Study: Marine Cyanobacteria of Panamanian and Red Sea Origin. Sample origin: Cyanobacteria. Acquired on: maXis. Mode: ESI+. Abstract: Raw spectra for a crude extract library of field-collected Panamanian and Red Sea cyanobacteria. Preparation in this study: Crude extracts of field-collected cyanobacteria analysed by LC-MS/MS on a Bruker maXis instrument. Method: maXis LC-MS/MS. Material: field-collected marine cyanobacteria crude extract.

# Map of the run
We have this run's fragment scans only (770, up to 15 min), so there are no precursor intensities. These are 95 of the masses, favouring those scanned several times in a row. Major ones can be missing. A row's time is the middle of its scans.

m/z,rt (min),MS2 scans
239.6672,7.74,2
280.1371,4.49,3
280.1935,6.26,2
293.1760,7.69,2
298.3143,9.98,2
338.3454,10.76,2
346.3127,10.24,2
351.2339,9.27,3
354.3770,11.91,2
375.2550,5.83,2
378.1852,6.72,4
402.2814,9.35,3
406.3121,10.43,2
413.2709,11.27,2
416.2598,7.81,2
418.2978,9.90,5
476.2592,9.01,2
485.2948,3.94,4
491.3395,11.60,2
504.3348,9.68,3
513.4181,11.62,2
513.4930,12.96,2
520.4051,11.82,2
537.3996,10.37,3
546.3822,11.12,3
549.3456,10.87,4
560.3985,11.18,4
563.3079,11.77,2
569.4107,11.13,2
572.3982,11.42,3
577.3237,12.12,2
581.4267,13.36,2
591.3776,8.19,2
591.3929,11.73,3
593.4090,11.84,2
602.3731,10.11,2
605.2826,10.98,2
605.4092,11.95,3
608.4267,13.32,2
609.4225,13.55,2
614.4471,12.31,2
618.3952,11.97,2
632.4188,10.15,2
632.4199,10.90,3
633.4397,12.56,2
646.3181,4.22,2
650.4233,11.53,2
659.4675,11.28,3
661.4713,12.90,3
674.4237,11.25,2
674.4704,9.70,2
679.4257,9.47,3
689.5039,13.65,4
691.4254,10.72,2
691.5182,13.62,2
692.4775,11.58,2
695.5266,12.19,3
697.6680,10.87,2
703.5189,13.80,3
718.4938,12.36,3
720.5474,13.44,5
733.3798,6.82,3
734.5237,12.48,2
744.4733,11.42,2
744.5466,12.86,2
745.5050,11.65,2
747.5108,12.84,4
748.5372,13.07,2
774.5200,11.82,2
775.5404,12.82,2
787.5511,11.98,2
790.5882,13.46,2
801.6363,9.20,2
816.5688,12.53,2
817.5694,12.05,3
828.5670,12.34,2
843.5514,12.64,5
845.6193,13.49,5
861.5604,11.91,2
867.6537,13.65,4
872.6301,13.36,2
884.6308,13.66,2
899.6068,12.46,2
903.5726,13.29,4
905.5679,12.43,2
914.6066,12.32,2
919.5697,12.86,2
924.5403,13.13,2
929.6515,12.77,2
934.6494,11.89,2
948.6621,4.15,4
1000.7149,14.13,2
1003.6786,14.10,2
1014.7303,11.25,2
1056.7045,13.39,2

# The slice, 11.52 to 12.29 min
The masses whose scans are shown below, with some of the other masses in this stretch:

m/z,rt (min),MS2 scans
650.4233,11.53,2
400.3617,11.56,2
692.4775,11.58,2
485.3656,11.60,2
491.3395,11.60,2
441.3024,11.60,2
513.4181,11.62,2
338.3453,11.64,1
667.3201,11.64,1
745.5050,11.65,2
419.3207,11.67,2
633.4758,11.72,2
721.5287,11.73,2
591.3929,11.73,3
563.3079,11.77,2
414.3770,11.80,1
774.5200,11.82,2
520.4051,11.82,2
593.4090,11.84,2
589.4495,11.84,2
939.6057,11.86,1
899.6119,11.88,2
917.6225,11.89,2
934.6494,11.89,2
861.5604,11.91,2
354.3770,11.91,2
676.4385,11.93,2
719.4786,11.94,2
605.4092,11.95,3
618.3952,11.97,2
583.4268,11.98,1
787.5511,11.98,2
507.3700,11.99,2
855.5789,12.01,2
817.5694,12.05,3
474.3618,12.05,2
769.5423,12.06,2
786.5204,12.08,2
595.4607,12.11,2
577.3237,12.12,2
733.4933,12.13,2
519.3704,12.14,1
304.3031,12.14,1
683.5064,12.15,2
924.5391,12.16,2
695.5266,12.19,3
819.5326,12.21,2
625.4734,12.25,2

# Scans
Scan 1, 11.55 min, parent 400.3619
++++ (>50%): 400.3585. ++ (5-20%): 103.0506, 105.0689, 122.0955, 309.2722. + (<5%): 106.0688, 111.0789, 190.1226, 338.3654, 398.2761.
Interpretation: Tentative composition C27H46NO+. A better scan would help confirm this. (p = 0.70).
Peak assignments:
  400.3585 precursor
  190.1226 C12H16NO+
  122.0955 C8H12N+
  111.0789 C7H11O+
  105.0689 C8H9+

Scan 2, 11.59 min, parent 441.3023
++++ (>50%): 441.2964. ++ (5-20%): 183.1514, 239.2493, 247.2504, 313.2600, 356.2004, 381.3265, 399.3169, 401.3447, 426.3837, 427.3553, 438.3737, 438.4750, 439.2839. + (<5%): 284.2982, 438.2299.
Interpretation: Tentative composition C26H42NaO4+. This ion alone may not settle the call.

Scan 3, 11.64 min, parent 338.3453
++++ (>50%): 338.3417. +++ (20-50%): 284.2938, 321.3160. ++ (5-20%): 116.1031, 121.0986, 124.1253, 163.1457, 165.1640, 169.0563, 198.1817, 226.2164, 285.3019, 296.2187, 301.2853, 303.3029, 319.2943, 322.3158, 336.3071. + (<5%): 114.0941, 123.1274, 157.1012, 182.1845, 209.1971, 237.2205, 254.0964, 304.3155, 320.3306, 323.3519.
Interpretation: Tentative composition C22H44NO+. A better scan would help confirm this.

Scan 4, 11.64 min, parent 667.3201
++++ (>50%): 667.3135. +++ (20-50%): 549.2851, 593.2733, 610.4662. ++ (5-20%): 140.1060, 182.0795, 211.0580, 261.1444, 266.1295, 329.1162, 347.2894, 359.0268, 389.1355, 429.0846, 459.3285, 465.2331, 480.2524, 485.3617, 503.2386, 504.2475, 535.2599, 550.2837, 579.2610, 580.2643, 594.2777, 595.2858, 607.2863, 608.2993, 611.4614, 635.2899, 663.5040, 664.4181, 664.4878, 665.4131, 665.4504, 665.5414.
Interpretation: Tentative composition C38H43N4O7+. A better scan would help confirm this. (p = 0.73).
Peak assignments:
  667.3135 precursor
  635.2899 C37H39N4O6+
  607.2863 C36H39N4O5+
  593.2733 C35H37N4O5+
  579.2610 C34H35N4O5+
  550.2837 C32H40NO7+
  429.0846 C22H13N4O6+
  266.1295 C16H16N3O+
  261.1444 C11H21N2O5+
  140.1060 C8H14NO+
Structure candidates for C38H42N4O7 [M+H]+, most likely first:
  COC(=O)CCC1=C(C)c2cc3[nH]c(cc4nc(cc5[nH]c(cc1n2)c(C)c5CCC(=O)OC)C(CCC(=O)OC)=C4C)c(C)c3C(C)=O, p=0.14
  C=Cc1c2[nH]c(c1C)C=C1N=C(C(=C(O)C(=O)OC)C3=NC(=CC4=NC(=C2)C(C)=C4CC)C(C)=C3C(=O)OC)C(CCC(=O)OCC)C1C, p=0.03
  not listed, p=0.83

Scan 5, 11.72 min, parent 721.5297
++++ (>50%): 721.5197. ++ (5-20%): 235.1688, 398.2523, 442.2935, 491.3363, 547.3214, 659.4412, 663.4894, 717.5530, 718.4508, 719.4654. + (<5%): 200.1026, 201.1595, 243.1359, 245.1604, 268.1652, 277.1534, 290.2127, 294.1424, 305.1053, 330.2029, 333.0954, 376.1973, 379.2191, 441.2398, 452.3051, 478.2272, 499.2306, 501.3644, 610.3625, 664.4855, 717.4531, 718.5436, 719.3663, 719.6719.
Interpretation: Tentative composition C40H74NaO9+. This ion alone may not settle the call.

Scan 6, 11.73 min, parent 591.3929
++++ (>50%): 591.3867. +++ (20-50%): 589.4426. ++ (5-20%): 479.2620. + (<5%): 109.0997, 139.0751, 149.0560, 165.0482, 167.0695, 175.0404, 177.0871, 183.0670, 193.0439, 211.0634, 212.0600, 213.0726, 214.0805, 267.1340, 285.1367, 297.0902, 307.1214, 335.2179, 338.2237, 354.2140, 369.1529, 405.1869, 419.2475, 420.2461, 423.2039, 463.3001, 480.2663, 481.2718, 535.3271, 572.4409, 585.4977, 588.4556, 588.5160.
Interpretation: Tentative composition C32H56NaO8+. A better scan would help confirm this.

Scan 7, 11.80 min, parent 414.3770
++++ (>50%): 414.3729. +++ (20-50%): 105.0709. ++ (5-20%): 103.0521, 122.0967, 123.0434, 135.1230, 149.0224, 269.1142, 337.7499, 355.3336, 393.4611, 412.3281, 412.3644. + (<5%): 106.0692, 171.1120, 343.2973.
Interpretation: Likely formula C28H47NO ([M+H]+, ion C28H48NO+).

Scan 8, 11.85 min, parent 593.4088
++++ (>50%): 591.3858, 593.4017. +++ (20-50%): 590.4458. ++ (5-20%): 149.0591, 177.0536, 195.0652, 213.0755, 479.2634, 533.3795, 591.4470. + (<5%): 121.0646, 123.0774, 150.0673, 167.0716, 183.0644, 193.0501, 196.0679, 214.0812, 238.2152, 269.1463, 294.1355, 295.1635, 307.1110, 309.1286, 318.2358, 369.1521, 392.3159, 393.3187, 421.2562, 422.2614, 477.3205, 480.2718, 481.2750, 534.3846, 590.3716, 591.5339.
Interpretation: Tentative composition C32H58NaO8+.

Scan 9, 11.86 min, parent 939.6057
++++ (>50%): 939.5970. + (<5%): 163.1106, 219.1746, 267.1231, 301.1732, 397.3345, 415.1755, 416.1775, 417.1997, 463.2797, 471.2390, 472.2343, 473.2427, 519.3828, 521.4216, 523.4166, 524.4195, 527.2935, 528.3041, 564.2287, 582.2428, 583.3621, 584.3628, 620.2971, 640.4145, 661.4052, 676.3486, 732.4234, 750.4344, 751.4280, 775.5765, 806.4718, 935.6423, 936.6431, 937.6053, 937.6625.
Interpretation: Likely formula C56H84O10 ([M+Na]+, ion C56H84NaO10+). A better scan would help confirm this. (p = 0.71).
Peak assignments:
  939.5970 precursor
  527.2935 C29H44NaO7+
  417.1997 C25H30NaO4+
  397.3345 C24H45O4+
Structure candidates for C56H84O10 [M+Na]+, most likely first:
  CC(C)(C)c1cc(CCC(=O)OCC(CO)(COC(=O)CCc2cc(C(C)(C)C)c(O)c(C(C)(C)C)c2)COC(=O)CCc2cc(C(C)(C)C)c(O)c(C(C)(C)C)c2)cc(C(C)(C)C)c1O, p=0.27
  COCC(COC(=O)CCc1cc(C(C)C)c(O)c(C(C)(C)C)c1)(COC(=O)CCc1cc(C(C)(C)C)c(O)c(C(C)(C)C)c1)COC(=O)CCc1cc(C(C)(C)C)c(O)c(C(C)(C)C)c1, p=0.05
  not listed, p=0.68

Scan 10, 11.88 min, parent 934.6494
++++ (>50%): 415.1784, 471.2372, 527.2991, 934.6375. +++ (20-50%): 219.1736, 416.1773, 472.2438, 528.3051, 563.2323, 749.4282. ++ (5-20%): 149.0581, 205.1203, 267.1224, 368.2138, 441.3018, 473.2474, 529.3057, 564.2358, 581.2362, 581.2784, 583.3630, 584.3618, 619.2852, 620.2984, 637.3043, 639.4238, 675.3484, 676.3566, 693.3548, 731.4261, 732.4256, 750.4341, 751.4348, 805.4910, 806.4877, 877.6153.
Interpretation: Elutes with scan 9, and the two masses fit one molecule, C56H84O10, as [M+Na]+ there and [M+NH4]+ here. The ion is then C56H88NO10+.
Peak assignments:
  934.6375 precursor
  877.6153 C54H85O9+
  806.4877 C47H68NO10+
  805.4910 C48H69O10+
  749.4282 C44H61O10+
  639.4238 C39H59O7+
  637.3043 C36H45O10+
  584.3618 C34H50NO7+
  583.3630 C35H51O7+
  581.2784 C33H41O9+
  581.2362 C32H37O10+
  527.2991 C31H43O7+
  472.2438 C30H34NO4+
  267.1224 C14H19O5+
  219.1736 C15H23O+
  205.1203 C13H17O2+
  149.0581 C9H9O2+

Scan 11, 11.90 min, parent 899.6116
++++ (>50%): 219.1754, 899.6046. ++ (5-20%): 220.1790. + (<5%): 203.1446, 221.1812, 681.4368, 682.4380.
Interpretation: Tentative composition C56H83O9+. (p = 0.67).
Peak assignments:
  899.6046 precursor
  219.1754 C15H23O+
Structure candidates for C56H84O10 [M+H-H2O]+, most likely first:
  CC(C)(C)c1cc(CCC(=O)OCC(CO)(COC(=O)CCc2cc(C(C)(C)C)c(O)c(C(C)(C)C)c2)COC(=O)CCc2cc(C(C)(C)C)c(O)c(C(C)(C)C)c2)cc(C(C)(C)C)c1O, p=0.32
  not listed, p=0.68

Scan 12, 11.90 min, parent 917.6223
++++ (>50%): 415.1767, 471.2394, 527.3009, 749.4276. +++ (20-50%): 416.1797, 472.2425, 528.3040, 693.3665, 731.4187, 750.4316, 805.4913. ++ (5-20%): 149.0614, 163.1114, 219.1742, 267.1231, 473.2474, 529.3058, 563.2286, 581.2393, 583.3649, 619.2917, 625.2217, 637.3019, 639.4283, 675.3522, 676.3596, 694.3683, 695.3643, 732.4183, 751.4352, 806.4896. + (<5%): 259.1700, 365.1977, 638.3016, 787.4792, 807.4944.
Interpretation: Elutes with scan 9, and the two masses fit one molecule, C56H84O10, as [M+Na]+ there and [M+H]+ here. [M+H]+ of C56H84O10; best candidate, uncertain: CC(C)(C)c1cc(CCC(=O)OCC(CO)(COC(=O)CCc2cc(C(C)(C)C)c(O)c(C(C)(C)C)c2)COC(=O)CCc2cc(C(C)(C)C)c(O)c(C(C)(C)C)c2)cc(C(C)(C)C)c1O. (p = 0.66).
Peak assignments:
  805.4913 C48H69O10+
  749.4276 C44H61O10+
  731.4187 C44H59O9+
  693.3665 C40H53O10+
  675.3522 C40H51O9+
  639.4283 C39H59O7+
  637.3019 C36H45O10+
  619.2917 C36H43O9+
  583.3649 C35H51O7+
  581.2393 C32H37O10+
  563.2286 C32H35O9+
  527.3009 C31H43O7+
  471.2394 C27H35O7+
  415.1767 C23H27O7+
  365.1977 C20H29O6+
  267.1231 C14H19O5+
  259.1700 C17H23O2+
  219.1742 C15H23O+
  163.1114 C11H15O+
  149.0614 C9H9O2+
Structure candidates for C56H84O10 [M+H]+, most likely first:
  CC(C)(C)c1cc(CCC(=O)OCC(CO)(COC(=O)CCc2cc(C(C)(C)C)c(O)c(C(C)(C)C)c2)COC(=O)CCc2cc(C(C)(C)C)c(O)c(C(C)(C)C)c2)cc(C(C)(C)C)c1O, p=0.66
  not listed, p=0.34

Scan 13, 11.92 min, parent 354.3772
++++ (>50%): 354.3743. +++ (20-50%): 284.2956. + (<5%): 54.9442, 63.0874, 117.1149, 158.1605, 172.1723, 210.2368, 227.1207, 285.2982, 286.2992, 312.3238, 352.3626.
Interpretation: Tentatively amylamine-C18:0, CCCCCCCCCCCCCCCCCC(=O)NCCCCC or a related isomer (C23H47NO, [M+H]+). A better scan would help confirm this. (p = 0.69).
Peak assignments:
  354.3743 precursor
  312.3238 C20H42NO+
  284.2956 C18H38NO+
Structure candidates for C23H47NO [M+H]+, most likely first:
  amylamine-C18:0, CCCCCCCCCCCCCCCCCC(=O)NCCCCC, p=0.33
  N-(3-methylbutyl)octadecanamide, CCCCCCCCCCCCCCCCCC(=O)NCCC(C)C, p=0.15
  not listed, p=0.52

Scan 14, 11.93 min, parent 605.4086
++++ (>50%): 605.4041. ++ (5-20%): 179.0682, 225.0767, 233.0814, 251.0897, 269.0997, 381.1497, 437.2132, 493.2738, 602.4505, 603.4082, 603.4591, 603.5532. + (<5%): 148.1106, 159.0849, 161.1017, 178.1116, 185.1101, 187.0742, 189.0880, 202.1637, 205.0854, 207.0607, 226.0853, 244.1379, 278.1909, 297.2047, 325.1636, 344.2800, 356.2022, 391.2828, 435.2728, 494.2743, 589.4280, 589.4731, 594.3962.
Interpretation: Tentative composition C33H58NaO8+. A better scan would help confirm this. (p = 0.60).
Peak assignments:
  605.4041 precursor
  493.2738 C25H42NaO8+
  437.2132 C21H34NaO8+
  381.1497 C17H26NaO8+
  233.0814 C13H13O4+
  225.0767 C11H13O5+
  207.0607 C9H12NaO4+
  189.0880 C10H14NaO2+

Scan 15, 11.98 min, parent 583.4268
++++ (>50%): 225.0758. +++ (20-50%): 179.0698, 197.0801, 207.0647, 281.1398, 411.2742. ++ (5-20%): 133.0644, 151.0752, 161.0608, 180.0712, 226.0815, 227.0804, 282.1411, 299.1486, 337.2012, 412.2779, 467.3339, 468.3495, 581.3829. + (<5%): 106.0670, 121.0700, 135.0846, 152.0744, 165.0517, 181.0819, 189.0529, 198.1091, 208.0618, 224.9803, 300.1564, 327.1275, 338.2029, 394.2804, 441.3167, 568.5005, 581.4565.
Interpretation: Tentative composition C33H59O8+. This ion alone may not settle the call. (p = 0.62).
Peak assignments:
  467.3339 C27H47O6+
  411.2742 C23H39O6+
  337.2012 C19H29O5+
  299.1486 C15H23O6+
  281.1398 C15H21O5+
  225.0758 C11H13O5+
  207.0647 C11H11O4+
  197.0801 C10H13O4+
  179.0698 C10H11O3+
  161.0608 C10H9O2+
  151.0752 C9H11O2+
  133.0644 C9H9O+

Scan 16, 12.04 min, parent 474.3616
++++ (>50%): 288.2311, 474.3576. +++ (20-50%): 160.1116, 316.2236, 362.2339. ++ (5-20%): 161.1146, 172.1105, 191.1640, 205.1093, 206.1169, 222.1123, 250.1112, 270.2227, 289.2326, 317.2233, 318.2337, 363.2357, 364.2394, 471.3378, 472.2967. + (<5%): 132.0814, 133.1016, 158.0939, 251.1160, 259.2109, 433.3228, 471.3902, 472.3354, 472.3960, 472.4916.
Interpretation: Tentative composition C29H48NO4+. (p = 0.81). Likely class: Piperidines.
Peak assignments:
  474.3576 precursor
  362.2339 C21H32NO4+
  316.2236 C20H30NO2+
  288.2311 C19H30NO+
  270.2227 C19H28N+
  222.1123 C12H16NO3+
  206.1169 C12H16NO2+
  191.1640 C10H23O3+
  172.1105 C12H14N+
  160.1116 C11H14N+
  133.1016 C10H13+
  132.0814 C9H10N+

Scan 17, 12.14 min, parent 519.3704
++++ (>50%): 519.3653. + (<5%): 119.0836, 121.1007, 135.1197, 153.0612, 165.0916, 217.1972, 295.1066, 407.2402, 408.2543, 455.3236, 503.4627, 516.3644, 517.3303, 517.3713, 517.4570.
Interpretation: Tentative composition C29H52NaO6+. A better scan would help confirm this.

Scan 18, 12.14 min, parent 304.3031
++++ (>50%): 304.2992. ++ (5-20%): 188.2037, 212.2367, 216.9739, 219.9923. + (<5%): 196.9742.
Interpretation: Ion formula C21H38N+; adduct and structure open. A better scan would help confirm this.

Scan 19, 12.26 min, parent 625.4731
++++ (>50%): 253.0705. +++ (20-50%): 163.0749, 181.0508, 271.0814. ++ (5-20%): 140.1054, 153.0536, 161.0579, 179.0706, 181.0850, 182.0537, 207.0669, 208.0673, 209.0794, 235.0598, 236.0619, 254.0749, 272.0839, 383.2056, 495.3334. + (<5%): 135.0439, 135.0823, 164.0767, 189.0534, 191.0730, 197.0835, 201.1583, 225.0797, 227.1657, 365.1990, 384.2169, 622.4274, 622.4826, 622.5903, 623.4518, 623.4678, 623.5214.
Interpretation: Tentative composition C36H65O8+. (p = 0.59).
Peak assignments:
  495.3334 C28H47O7+
  383.2056 C20H31O7+
  271.0814 C12H15O7+
  253.0705 C12H13O6+
  235.0598 C12H11O5+
  209.0794 C11H13O4+
  207.0669 C11H11O4+
  181.0850 C10H13O3+
  181.0508 C9H9O4+
  179.0706 C10H11O3+
  163.0749 C10H11O2+
  161.0579 C10H9O2+
  153.0536 C8H9O3+

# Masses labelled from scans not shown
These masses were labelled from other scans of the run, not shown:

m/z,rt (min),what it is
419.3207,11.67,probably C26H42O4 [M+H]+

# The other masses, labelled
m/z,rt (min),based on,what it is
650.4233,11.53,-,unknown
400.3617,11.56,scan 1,tentatively C27H46NO+
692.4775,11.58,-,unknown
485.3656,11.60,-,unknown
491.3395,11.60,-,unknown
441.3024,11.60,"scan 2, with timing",probably [M+Na]+ of the molecule that gives 419.3207 (C26H42O4)
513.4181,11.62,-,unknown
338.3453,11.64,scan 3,tentatively C22H44NO+
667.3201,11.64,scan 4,tentatively C38H43N4O7+
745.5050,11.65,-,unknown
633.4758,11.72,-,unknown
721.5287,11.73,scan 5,tentatively C40H74NaO9+
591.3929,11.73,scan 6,tentatively C32H56NaO8+
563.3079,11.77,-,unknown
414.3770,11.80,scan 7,probably C28H47NO [M+H]+
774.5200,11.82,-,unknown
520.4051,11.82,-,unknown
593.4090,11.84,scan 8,tentatively C32H58NaO8+
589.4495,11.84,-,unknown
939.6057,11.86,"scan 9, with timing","probably [M+Na]+ of the molecule that gives 917.6225 (C56H84O10), usually a lab contaminant"
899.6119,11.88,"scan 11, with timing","probably [M+H-H2O]+ of the molecule that gives 917.6225 (C56H84O10), usually a lab contaminant"
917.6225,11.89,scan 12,"tentatively CC(C)(C)c1cc(CCC(=O)OCC(CO)(COC(=O)CCc2cc(C(C)(C)C)c(O)c(C(C)(C)C)c2)COC(=O)CCc2cc(C(C)(C)C)c(O)c(C(C)(C)C)c2)cc(C(C)(C)C)c1O, C56H84O10 [M+H]+, usually a lab contaminant"
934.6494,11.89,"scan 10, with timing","probably [M+NH4]+ of the molecule that gives 917.6225 (C56H84O10), usually a lab contaminant"
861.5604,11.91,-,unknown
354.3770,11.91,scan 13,"tentatively amylamine-C18:0 or an isomer, C23H47NO [M+H]+"
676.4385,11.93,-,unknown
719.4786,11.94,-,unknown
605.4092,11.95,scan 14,tentatively C33H58NaO8+
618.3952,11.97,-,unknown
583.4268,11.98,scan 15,tentatively C33H59O8+
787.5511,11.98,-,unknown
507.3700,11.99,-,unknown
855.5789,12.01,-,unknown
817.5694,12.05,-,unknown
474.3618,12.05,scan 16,tentatively C29H48NO4+
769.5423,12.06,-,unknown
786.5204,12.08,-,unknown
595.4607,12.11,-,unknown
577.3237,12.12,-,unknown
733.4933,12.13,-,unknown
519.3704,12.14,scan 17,tentatively C29H52NaO6+
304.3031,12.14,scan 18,probably C21H38N+
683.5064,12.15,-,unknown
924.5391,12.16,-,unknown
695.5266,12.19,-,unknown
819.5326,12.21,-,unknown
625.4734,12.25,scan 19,tentatively C36H65O8+

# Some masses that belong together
- At 11.67 min, 2 masses probably come from one molecule, C26H42O4: 419.3207 [M+H]+ and 441.3024 [M+Na]+.
- At 11.89 min, 4 masses probably come from one molecule, tentatively CC(C)(C)c1cc(CCC(=O)OCC(CO)(COC(=O)CCc2cc(C(C)(C)C)c(O)c(C(C)(C)C)c2)COC(=O)CCc2cc(C(C)(C)C)c(O)c(C(C)(C)C)c2)cc(C(C)(C)C)c1O (C56H84O10), usually a lab contaminant: 917.6225 [M+H]+, 939.6057 [M+Na]+, 934.6494 [M+NH4]+ and 899.6119 [M+H-H2O]+.